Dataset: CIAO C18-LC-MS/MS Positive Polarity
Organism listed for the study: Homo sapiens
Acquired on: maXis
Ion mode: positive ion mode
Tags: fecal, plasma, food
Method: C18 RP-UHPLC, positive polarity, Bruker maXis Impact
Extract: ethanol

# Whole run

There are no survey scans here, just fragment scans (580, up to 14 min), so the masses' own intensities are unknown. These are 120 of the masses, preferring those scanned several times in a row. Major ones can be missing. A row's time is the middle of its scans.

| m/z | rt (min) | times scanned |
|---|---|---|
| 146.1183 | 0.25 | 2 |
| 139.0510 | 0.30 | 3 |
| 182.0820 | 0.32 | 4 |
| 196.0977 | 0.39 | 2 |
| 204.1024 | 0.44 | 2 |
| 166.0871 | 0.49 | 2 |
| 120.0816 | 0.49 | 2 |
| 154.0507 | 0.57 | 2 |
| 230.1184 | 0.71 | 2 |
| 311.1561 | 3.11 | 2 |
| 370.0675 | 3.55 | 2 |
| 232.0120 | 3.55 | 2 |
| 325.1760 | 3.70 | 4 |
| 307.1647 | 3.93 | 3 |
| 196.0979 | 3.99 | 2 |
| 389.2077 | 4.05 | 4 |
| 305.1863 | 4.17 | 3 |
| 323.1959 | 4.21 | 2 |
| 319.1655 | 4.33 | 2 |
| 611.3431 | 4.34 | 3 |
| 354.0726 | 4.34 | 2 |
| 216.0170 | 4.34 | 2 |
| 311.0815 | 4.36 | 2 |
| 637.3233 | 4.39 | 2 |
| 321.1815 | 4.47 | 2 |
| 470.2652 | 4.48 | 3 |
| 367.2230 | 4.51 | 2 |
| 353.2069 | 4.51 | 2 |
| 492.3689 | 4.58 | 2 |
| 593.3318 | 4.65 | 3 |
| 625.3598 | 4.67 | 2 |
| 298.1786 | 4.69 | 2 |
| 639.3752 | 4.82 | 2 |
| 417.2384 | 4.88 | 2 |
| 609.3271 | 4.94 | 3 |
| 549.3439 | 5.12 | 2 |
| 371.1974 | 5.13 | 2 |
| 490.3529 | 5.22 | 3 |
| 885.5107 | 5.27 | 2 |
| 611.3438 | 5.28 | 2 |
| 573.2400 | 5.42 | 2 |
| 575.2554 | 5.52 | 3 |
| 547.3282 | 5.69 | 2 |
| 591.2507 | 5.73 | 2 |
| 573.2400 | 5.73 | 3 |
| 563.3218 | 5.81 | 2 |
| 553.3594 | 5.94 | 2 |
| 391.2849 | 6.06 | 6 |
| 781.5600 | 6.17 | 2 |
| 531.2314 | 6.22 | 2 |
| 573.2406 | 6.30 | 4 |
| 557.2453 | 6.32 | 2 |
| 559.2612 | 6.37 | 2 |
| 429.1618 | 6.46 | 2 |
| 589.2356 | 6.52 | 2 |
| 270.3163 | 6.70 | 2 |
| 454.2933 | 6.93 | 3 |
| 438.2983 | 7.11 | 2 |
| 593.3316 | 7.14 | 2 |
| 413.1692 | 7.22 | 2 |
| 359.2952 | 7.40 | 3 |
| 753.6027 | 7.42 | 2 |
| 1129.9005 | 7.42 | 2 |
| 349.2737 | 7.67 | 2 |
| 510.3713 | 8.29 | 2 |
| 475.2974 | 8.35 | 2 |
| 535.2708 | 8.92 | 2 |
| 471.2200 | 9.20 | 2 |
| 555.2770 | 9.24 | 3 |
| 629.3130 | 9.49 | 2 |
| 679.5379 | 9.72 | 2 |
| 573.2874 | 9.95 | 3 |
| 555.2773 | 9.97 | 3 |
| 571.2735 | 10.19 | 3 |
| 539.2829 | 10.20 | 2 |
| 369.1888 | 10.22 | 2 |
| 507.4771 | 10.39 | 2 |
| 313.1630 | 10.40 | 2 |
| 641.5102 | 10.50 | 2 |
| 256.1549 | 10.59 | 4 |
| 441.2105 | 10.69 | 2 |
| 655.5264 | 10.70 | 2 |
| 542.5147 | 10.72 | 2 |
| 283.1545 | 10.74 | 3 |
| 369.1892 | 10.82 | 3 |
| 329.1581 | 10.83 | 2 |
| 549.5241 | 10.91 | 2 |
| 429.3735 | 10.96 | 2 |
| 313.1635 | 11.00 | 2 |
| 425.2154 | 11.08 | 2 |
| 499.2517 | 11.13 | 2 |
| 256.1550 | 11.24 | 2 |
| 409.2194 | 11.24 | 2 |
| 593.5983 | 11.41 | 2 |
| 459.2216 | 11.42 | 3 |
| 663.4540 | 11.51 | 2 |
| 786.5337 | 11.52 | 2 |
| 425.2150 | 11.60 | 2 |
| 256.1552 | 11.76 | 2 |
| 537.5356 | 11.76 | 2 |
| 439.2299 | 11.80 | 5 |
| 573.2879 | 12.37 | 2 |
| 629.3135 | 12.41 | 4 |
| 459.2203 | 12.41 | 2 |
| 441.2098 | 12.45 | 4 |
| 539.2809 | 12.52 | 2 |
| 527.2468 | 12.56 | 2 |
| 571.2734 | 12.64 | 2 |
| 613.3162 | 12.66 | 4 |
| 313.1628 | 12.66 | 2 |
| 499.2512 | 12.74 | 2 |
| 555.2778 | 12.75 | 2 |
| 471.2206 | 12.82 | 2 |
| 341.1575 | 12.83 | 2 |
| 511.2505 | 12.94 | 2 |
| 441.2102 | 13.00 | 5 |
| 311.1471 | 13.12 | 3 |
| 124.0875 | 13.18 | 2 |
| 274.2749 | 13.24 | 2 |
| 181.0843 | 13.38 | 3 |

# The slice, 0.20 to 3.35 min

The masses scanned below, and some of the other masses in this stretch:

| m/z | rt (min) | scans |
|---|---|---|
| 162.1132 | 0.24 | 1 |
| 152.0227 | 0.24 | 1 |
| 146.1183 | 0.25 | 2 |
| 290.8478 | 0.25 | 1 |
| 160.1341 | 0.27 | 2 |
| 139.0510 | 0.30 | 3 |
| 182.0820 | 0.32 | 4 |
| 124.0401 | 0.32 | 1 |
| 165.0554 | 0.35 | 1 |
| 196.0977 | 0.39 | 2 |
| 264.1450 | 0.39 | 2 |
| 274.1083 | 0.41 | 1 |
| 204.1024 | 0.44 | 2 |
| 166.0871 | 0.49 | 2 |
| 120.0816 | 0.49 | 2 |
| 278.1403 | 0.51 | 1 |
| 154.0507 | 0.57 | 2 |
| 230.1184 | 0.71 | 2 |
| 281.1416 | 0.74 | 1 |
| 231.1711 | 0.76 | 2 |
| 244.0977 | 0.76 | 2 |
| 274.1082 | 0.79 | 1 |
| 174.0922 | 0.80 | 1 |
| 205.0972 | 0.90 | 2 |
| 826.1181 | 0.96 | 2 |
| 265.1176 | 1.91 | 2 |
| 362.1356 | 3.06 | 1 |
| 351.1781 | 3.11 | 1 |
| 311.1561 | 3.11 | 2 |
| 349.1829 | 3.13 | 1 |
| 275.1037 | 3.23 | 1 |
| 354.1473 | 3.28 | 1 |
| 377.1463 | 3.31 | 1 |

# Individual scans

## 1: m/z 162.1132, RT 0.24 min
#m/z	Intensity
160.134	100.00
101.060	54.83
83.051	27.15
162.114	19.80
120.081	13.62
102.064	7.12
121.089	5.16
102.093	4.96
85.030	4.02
Ion formula C7H16NO3+; adduct and structure open.

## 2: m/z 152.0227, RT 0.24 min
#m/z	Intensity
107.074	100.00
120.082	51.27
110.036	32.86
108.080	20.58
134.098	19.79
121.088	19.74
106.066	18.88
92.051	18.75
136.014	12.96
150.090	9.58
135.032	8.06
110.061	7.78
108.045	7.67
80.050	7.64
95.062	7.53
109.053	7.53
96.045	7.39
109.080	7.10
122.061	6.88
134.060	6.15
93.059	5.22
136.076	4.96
No formula scored well. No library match.

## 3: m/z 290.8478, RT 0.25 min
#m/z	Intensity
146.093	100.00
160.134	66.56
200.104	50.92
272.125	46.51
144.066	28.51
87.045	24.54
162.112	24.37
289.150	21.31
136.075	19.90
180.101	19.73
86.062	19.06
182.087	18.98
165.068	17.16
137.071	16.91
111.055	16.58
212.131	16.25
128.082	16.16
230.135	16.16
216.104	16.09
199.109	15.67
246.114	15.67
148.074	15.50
Fragments with one fitting formula: 87.045 C4H7O2+, 86.062 C4H8NO+. No formula scored well. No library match.

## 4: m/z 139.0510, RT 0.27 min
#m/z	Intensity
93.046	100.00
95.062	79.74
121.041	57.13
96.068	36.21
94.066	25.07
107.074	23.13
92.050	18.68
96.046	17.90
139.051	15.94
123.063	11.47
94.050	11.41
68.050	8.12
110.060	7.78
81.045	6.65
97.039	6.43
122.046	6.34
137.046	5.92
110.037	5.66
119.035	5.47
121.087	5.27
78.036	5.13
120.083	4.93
Likely formula C6H6N2O2 ([M+H]+, ion C6H7N2O2+).
Peak formulas, by exact mass:
- 121.041 C6H5N2O+ loss of H2O
- 96.046 C5H6NO+ loss of HNCO
- 95.062 C5H7N2+ loss of CO2
- 93.046 C5H5N2+ loss of CH2O2
- 81.045 C4H5N2+ loss of C2H2O2
- 68.050 C4H6N+ loss of C2HNO2
Chance of each structure for C6H6N2O2 [M+H]+:
- 39% Urocanic acid, O=C(O)C=Cc1cnc[nH]1
- 3% 3-imino-4H-pyridine-2-carboxylic acid, N=C1CC=CN=C1C(=O)O
- 3% 4H-diazepine-7-carboxylic acid, O=C(O)C1=NN=CCC=C1
- 55% something else

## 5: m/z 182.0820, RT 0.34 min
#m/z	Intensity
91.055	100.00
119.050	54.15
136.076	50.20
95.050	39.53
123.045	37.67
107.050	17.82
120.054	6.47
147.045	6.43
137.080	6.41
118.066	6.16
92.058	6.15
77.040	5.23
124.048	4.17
Level 2: Tyrosine | C9H11NO3 | [M+H]+ | NC(Cc1ccc(O)cc1)C(=O)O.
Peak formulas, by exact mass:
- 147.045 C9H7O2+ loss of H2O + NH3
- 136.076 C8H10NO+ tyrosine immonium
- 119.050 C8H7O+ loss of CH5NO2
- 118.066 C8H8N+ loss of CH2O2 + H2O
- 107.050 C7H7O+ hydroxybenzyl
- 95.050 C6H7O+ loss of C3H5NO2
- 91.055 C7H7+ benzyl/tropylium
- 77.040 C6H5+ phenyl

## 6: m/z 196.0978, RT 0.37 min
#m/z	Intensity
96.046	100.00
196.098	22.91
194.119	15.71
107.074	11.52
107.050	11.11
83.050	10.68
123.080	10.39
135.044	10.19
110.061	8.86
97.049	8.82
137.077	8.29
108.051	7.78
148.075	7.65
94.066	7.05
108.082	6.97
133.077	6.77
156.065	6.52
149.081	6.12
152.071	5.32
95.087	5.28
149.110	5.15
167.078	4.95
Likely formula C10H13NO3 ([M+H]+, ion C10H14NO3+).
Peak formulas, by exact mass:
- 196.098 C10H14NO3+ (precursor)
- 152.071 C8H10NO2+ loss of C2H4O
- 135.044 C8H7O2+ loss of C2H7NO
- 110.061 C6H8NO+ loss of C4H6O2
- 108.082 C7H10N+ loss of C3H4O3
- 107.074 C7H9N+•
- 107.050 C7H7O+ loss of C3H7NO2
- 96.046 C5H6NO+ loss of C5H8O2
- 95.087 C7H11+ loss of C3H3NO3
- 94.066 C6H8N+ loss of C4H6O3
- 83.050 C5H7O+ loss of C5H7NO2

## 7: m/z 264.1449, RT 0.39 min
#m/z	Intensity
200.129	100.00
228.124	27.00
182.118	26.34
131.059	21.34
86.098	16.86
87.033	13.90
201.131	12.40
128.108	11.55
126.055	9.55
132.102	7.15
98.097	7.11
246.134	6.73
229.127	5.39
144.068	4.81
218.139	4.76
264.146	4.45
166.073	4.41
Likely formula C11H21NO6 ([M+H]+, ion C11H22NO6+).
Peak formulas, by exact mass:
- 264.146 C11H22NO6+ (precursor)
- 246.134 C11H20NO5+ loss of H2O
- 228.124 C11H18NO4+ loss of 2 H2O
- 218.139 C10H20NO4+ loss of CH2O2
- 200.129 C10H18NO3+ loss of CH2O2 + H2O
- 182.118 C10H16NO2+
- 132.102 C6H14NO2+ loss of C5H8O4
- 128.108 C7H14NO+ loss of C4H8O5
- 126.055 C6H8NO2+
- 98.097 C6H12N+ loss of C5H10O6
- 86.098 C5H12N+ loss of C6H10O6
Chance of each structure for C11H21NO6 [M+H]+:
- 19% CC(C)CC(NCC(=O)C(O)C(O)CO)C(=O)O
- 16% CC(C)CC(NCC1(O)OCC(O)C1O)C(=O)O (in silico)
- 65% something else

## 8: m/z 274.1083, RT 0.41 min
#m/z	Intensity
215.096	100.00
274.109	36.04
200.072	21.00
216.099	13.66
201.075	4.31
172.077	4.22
Ion formula probably C15H16NO4+.
Peak formulas, by exact mass:
- 274.109 C15H16NO4+ (precursor)
- 215.096 C13H13NO2+•
- 200.072 C12H10NO2+ loss of C3H6O2
- 172.077 C11H10NO+ loss of C4H6O3

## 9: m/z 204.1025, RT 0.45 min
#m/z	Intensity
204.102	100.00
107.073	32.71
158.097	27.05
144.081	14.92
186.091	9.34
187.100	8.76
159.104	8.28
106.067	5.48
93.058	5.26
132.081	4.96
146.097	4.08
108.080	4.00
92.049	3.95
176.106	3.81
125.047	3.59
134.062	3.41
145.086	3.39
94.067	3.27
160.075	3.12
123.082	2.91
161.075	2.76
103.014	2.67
Ion formula C12H14NO2+; adduct and structure open.
Peak formulas, by exact mass:
- 204.102 C12H14NO2+ (precursor)
- 187.100 C12H13NO+•
- 186.091 C12H12NO+ loss of H2O
- 159.104 C11H13N+•
- 158.097 C11H12N+ loss of CH2O2
- 146.097 C10H12N+ loss of C2H2O2
- 144.081 C10H10N+ loss of C2H4O2
- 134.062 C8H8NO+ loss of C4H6O
- 132.081 C9H10N+ loss of C3H4O2
- 125.047 C6H7NO2+•
- 107.073 C7H9N+•
- 106.067 C7H8N+ loss of C5H6O2
- 93.058 C6H7N+•
Chance of each structure for C12H13NO2 [M+H]+:
- 11% Cc1ccc(Cc2ccc(CO)o2)cn1 (in silico)
- 89% something else

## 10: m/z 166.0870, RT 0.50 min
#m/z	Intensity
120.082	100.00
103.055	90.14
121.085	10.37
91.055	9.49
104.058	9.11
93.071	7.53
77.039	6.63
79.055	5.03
Phenylalanine, C9H11NO2, [M+H]+, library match (level 2). SMILES C(=O)(O)C(N)Cc1ccccc1.
Peak formulas, by exact mass:
- 120.082 C8H10N+ phenylalanine immonium
- 103.055 C8H7+ loss of CH5NO2
- 93.071 C7H9+ loss of C2H3NO2
- 91.055 C7H7+ benzyl/tropylium
- 79.055 C6H7+ loss of C3H5NO2

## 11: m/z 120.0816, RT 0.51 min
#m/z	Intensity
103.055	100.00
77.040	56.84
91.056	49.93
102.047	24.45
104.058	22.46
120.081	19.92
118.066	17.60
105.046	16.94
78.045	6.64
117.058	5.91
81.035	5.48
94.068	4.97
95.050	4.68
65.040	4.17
Ion formula C8H10N+; adduct and structure open. May be an in-source fragment.
Peak formulas, by exact mass:
- 120.081 C8H10N+ (precursor)
- 103.055 C8H7+ loss of NH3
- 102.047 C8H6+•
- 91.056 C7H7+ loss of CH3N
- 77.040 C6H5+ loss of C2H5N
- 65.040 C5H5+ loss of C3H5N

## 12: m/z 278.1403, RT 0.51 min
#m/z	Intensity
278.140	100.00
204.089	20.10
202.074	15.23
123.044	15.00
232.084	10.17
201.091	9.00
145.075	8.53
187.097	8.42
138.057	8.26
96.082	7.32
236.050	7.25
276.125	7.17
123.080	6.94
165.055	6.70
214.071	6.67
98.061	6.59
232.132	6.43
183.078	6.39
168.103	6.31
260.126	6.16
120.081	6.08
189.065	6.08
Ion formula probably C15H20NO4+.

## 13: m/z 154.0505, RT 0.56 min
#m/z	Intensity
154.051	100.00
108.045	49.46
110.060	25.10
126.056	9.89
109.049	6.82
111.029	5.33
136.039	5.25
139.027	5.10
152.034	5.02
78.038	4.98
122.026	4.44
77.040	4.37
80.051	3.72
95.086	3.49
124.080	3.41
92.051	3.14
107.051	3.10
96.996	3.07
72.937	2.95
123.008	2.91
Likely formula C7H7NO3 ([M+H]+, ion C7H8NO3+).
Peak formulas, by exact mass:
- 154.051 C7H8NO3+ (precursor)
- 139.027 C6H5NO3+•
- 126.056 C6H8NO2+ loss of CO
- 110.060 C6H8NO+ loss of CO2
- 108.045 C6H6NO+ loss of CH2O2
- 92.051 C6H6N+ loss of CH2O3
Chance of each structure for C7H7NO3 [M+H]+:
- 18% 1-Methyl-6-oxo-1,6-dihydropyridine-3-carboxylic acid, Cn1cc(C(=O)O)ccc1=O
- 82% something else

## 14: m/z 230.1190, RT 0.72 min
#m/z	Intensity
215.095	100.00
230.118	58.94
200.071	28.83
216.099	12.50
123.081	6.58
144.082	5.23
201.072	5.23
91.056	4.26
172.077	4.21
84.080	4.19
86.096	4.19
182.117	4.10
Likely formula C14H15NO2 ([M+H]+, ion C14H16NO2+).
Peak formulas, by exact mass:
- 230.118 C14H16NO2+ (precursor)
- 215.095 C13H13NO2+•
- 200.071 C12H10NO2+ loss of C2H6
- 172.077 C11H10NO+ loss of C3H6O
- 144.082 C10H10N+ loss of C4H6O2
- 91.056 C7H7+ loss of C7H9NO2
- 84.080 C5H10N+ loss of C9H6O2

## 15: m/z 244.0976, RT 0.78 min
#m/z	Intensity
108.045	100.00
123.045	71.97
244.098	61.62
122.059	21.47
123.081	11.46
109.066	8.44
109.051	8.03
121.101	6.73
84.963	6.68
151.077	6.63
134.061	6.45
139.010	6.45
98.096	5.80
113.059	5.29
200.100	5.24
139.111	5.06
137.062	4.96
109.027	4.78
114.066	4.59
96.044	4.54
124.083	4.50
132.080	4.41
Likely formula C14H13NO3 ([M+H]+, ion C14H14NO3+).
Peak formulas, by exact mass:
- 244.098 C14H14NO3+ (precursor)
- 151.077 C9H11O2+ loss of C5H3NO
- 134.061 C8H8NO+ loss of C6H6O2
- 109.066 C7H9O+ loss of C7H5NO2
- 108.045 C6H6NO+ loss of C8H8O2
- 96.044 C5H6NO+ loss of C9H8O2

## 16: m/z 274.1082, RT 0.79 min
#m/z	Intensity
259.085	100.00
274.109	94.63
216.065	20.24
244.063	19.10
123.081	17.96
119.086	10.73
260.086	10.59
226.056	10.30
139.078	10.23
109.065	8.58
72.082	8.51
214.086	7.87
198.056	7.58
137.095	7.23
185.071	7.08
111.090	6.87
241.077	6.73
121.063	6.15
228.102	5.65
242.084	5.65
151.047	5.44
Likely formula C15H15NO4 ([M+H]+, ion C15H16NO4+).
Peak formulas, by exact mass:
- 274.109 C15H16NO4+ (precursor)
- 259.085 C14H13NO4+•
- 244.063 C13H10NO4+ loss of C2H6
- 242.084 C14H12NO3+ loss of CH4O
- 228.102 C14H14NO2+ loss of CH2O2
- 198.056 C12H8NO2+ loss of C3H8O2
- 119.086 C9H11+ loss of C6H5NO4
- 109.065 C7H9O+ loss of C8H7NO3
- 72.082 C4H10N+

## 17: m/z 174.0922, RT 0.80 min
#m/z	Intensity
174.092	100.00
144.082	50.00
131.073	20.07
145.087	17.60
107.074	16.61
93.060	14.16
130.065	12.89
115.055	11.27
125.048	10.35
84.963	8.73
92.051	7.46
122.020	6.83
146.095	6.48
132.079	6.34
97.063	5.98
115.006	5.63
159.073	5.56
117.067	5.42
Ion formula probably C11H12NO+. This spectrum alone may not be enough to confirm it.
Peak formulas, by exact mass:
- 174.092 C11H12NO+ (precursor)
- 144.082 C10H10N+ loss of CH2O
- 131.073 C9H9N+•
- 130.065 C9H8N+ loss of C2H4O
- 115.055 C9H7+ loss of C2H5NO
- 107.074 C7H9N+•

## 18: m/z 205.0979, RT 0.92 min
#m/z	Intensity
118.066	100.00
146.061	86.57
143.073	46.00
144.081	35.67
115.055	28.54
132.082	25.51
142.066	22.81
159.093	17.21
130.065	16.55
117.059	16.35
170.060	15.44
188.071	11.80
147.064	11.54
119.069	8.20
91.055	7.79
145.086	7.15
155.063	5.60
[M+H]+, C11H12N2O2, C(=O)(O)C(N)Cc1c[nH]c2ccccc12, Tryptophan [level 2].
Peak formulas, by exact mass:
- 188.071 C11H10NO2+ loss of NH3
- 170.060 C11H8NO+ loss of H2O + NH3
- 159.093 C10H11N2+ tryptophan immonium
- 146.061 C9H8NO+ loss of C2H5NO
- 144.081 C10H10N+ loss of CH3NO2
- 143.073 C10H9N+•
- 142.066 C10H8N+ loss of CH5NO2
- 132.082 C9H10N+ loss of C2H3NO2
- 130.065 C9H8N+ indolylmethyl (quinolinium)
- 118.066 C8H8N+ loss of C3H5NO2
- 117.059 C8H7N+•
- 115.055 C9H7+ loss of C2H6N2O2
- 91.055 C7H7+ loss of C4H6N2O2

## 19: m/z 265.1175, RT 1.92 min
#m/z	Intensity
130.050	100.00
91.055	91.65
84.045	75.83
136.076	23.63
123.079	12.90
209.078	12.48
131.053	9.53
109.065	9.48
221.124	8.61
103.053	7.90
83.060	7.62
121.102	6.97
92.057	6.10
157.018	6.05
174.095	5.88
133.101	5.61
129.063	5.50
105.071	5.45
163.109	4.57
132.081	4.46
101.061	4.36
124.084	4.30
Tentative: Phenylacetylglutamine (C13H16N2O4, [M+H]+), NC(=O)CCC(NC(=O)Cc1ccccc1)C(=O)O, or a close isomer.
Peak formulas, by exact mass:
- 136.076 C8H10NO+ loss of C5H7NO3
- 130.050 C5H8NO3+ loss of C8H9NO
- 91.055 C7H7+ loss of C6H10N2O4
- 84.045 C4H6NO+ loss of C9H11NO3
- 83.060 C4H7N2+ loss of C9H10O4

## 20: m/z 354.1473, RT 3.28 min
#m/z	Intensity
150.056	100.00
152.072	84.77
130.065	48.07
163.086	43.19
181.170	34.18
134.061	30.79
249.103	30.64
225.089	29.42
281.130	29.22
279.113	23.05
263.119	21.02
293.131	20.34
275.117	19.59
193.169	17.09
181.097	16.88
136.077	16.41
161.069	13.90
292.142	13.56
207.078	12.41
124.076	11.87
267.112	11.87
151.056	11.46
Likely formula C19H19N3O4 ([M+H]+, ion C19H20N3O4+).
Peak formulas, by exact mass:
- 293.131 C18H17N2O2+ loss of CH3NO2
- 281.130 C17H17N2O2+ loss of C2H3NO2
- 279.113 C17H15N2O2+ loss of C2H5NO2
- 275.117 C15H17NO4+•
- 263.119 C17H15N2O+ loss of C2H5NO3
- 249.103 C16H13N2O+ loss of C3H7NO3
- 225.089 C10H13N2O4+ loss of C9H7N
- 207.078 C10H11N2O3+ loss of C9H9NO
- 181.097 C9H13N2O2+ loss of C10H7NO2
- 152.072 C8H10NO2+
- 151.056 C12H7+
- 150.056 C8H8NO2+
- 136.077 C8H10NO+
- 134.061 C8H8NO+
- 130.065 C9H8N+
- 124.076 C7H10NO+
Chance of each structure for C19H19N3O4 [M+H]+:
- 46% Cc1ncc(CO)c(C2NC(C(=O)O)Cc3c2[nH]c2ccccc32)c1O
- 9% Cc1ncc(CO)c(C=NC(Cc2c[nH]c3ccccc23)C(=O)O)c1O
- 3% O=C(O)C1=CC(=CC=NC(Cc2c[nH]c3ccccc23)C(=O)O)CCN1
- 42% something else

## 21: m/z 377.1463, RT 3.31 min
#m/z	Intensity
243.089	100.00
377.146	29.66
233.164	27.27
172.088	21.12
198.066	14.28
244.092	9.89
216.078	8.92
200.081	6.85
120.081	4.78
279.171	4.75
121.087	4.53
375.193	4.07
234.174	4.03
Best structure, with high confidence: Riboflavin, Cc1cc2nc3c(=O)[nH]c(=O)nc-3n(CC(O)C(O)C(O)CO)c2cc1C (C17H20N4O6, [M+H]+). Likely class: Pteridines and derivatives.
Peak formulas, by exact mass:
- 377.146 C17H21N4O6+ (precursor)
- 216.078 C11H10N3O2+ loss of C6H11NO4
- 198.066 C11H8N3O+ loss of C6H13NO5
- 172.088 C10H10N3+
- 121.087 C5H13O3+
- 120.081 C8H10N+
Chance of each structure for C17H20N4O6 [M+H]+:
- 90% Riboflavin, Cc1cc2nc3c(=O)[nH]c(=O)nc-3n(CC(O)C(O)C(O)CO)c2cc1C
- 10% something else

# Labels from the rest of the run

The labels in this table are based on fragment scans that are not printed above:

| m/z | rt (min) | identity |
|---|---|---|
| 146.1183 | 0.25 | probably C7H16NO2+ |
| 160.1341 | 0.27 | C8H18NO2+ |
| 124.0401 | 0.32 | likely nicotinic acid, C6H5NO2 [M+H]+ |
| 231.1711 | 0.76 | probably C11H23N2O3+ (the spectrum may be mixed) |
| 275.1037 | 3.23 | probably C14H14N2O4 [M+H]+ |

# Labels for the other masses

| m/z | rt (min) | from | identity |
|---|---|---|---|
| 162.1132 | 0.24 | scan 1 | probably C7H16NO3+ |
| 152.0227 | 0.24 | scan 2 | unknown |
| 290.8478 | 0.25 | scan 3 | unknown |
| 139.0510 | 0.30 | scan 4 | probably C6H6N2O2 [M+H]+ |
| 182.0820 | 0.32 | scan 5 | putatively Tyrosine, C9H11NO3 [M+H]+ |
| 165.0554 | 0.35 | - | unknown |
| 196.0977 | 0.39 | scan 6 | probably C10H13NO3 [M+H]+ |
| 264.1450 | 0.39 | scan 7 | probably C11H21NO6 [M+H]+ |
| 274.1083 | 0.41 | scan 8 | tentatively C15H16NO4+ |
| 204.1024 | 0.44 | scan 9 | C12H14NO2+ |
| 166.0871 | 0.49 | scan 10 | putatively Phenylalanine, C9H11NO2 [M+H]+ |
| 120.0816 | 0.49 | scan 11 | C8H10N+ |
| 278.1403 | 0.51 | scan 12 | tentatively C15H20NO4+ |
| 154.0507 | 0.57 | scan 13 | probably C7H7NO3 [M+H]+ |
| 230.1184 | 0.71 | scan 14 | probably C14H15NO2 [M+H]+ |
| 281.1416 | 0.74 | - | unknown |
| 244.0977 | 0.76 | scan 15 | probably C14H13NO3 [M+H]+ |
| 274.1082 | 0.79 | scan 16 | probably C15H15NO4 [M+H]+ |
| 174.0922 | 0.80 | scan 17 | tentatively C11H12NO+ |
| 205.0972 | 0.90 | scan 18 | putatively Tryptophan, C11H12N2O2 [M+H]+ |
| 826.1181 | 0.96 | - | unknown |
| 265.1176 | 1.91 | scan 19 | tentatively Phenylacetylglutamine or an isomer, C13H16N2O4 [M+H]+ |
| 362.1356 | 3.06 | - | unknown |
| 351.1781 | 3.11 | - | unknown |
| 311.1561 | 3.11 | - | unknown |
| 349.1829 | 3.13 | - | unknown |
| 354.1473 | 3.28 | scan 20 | probably C19H19N3O4 [M+H]+ |
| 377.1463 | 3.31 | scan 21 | Riboflavin, C17H20N4O6 [M+H]+ |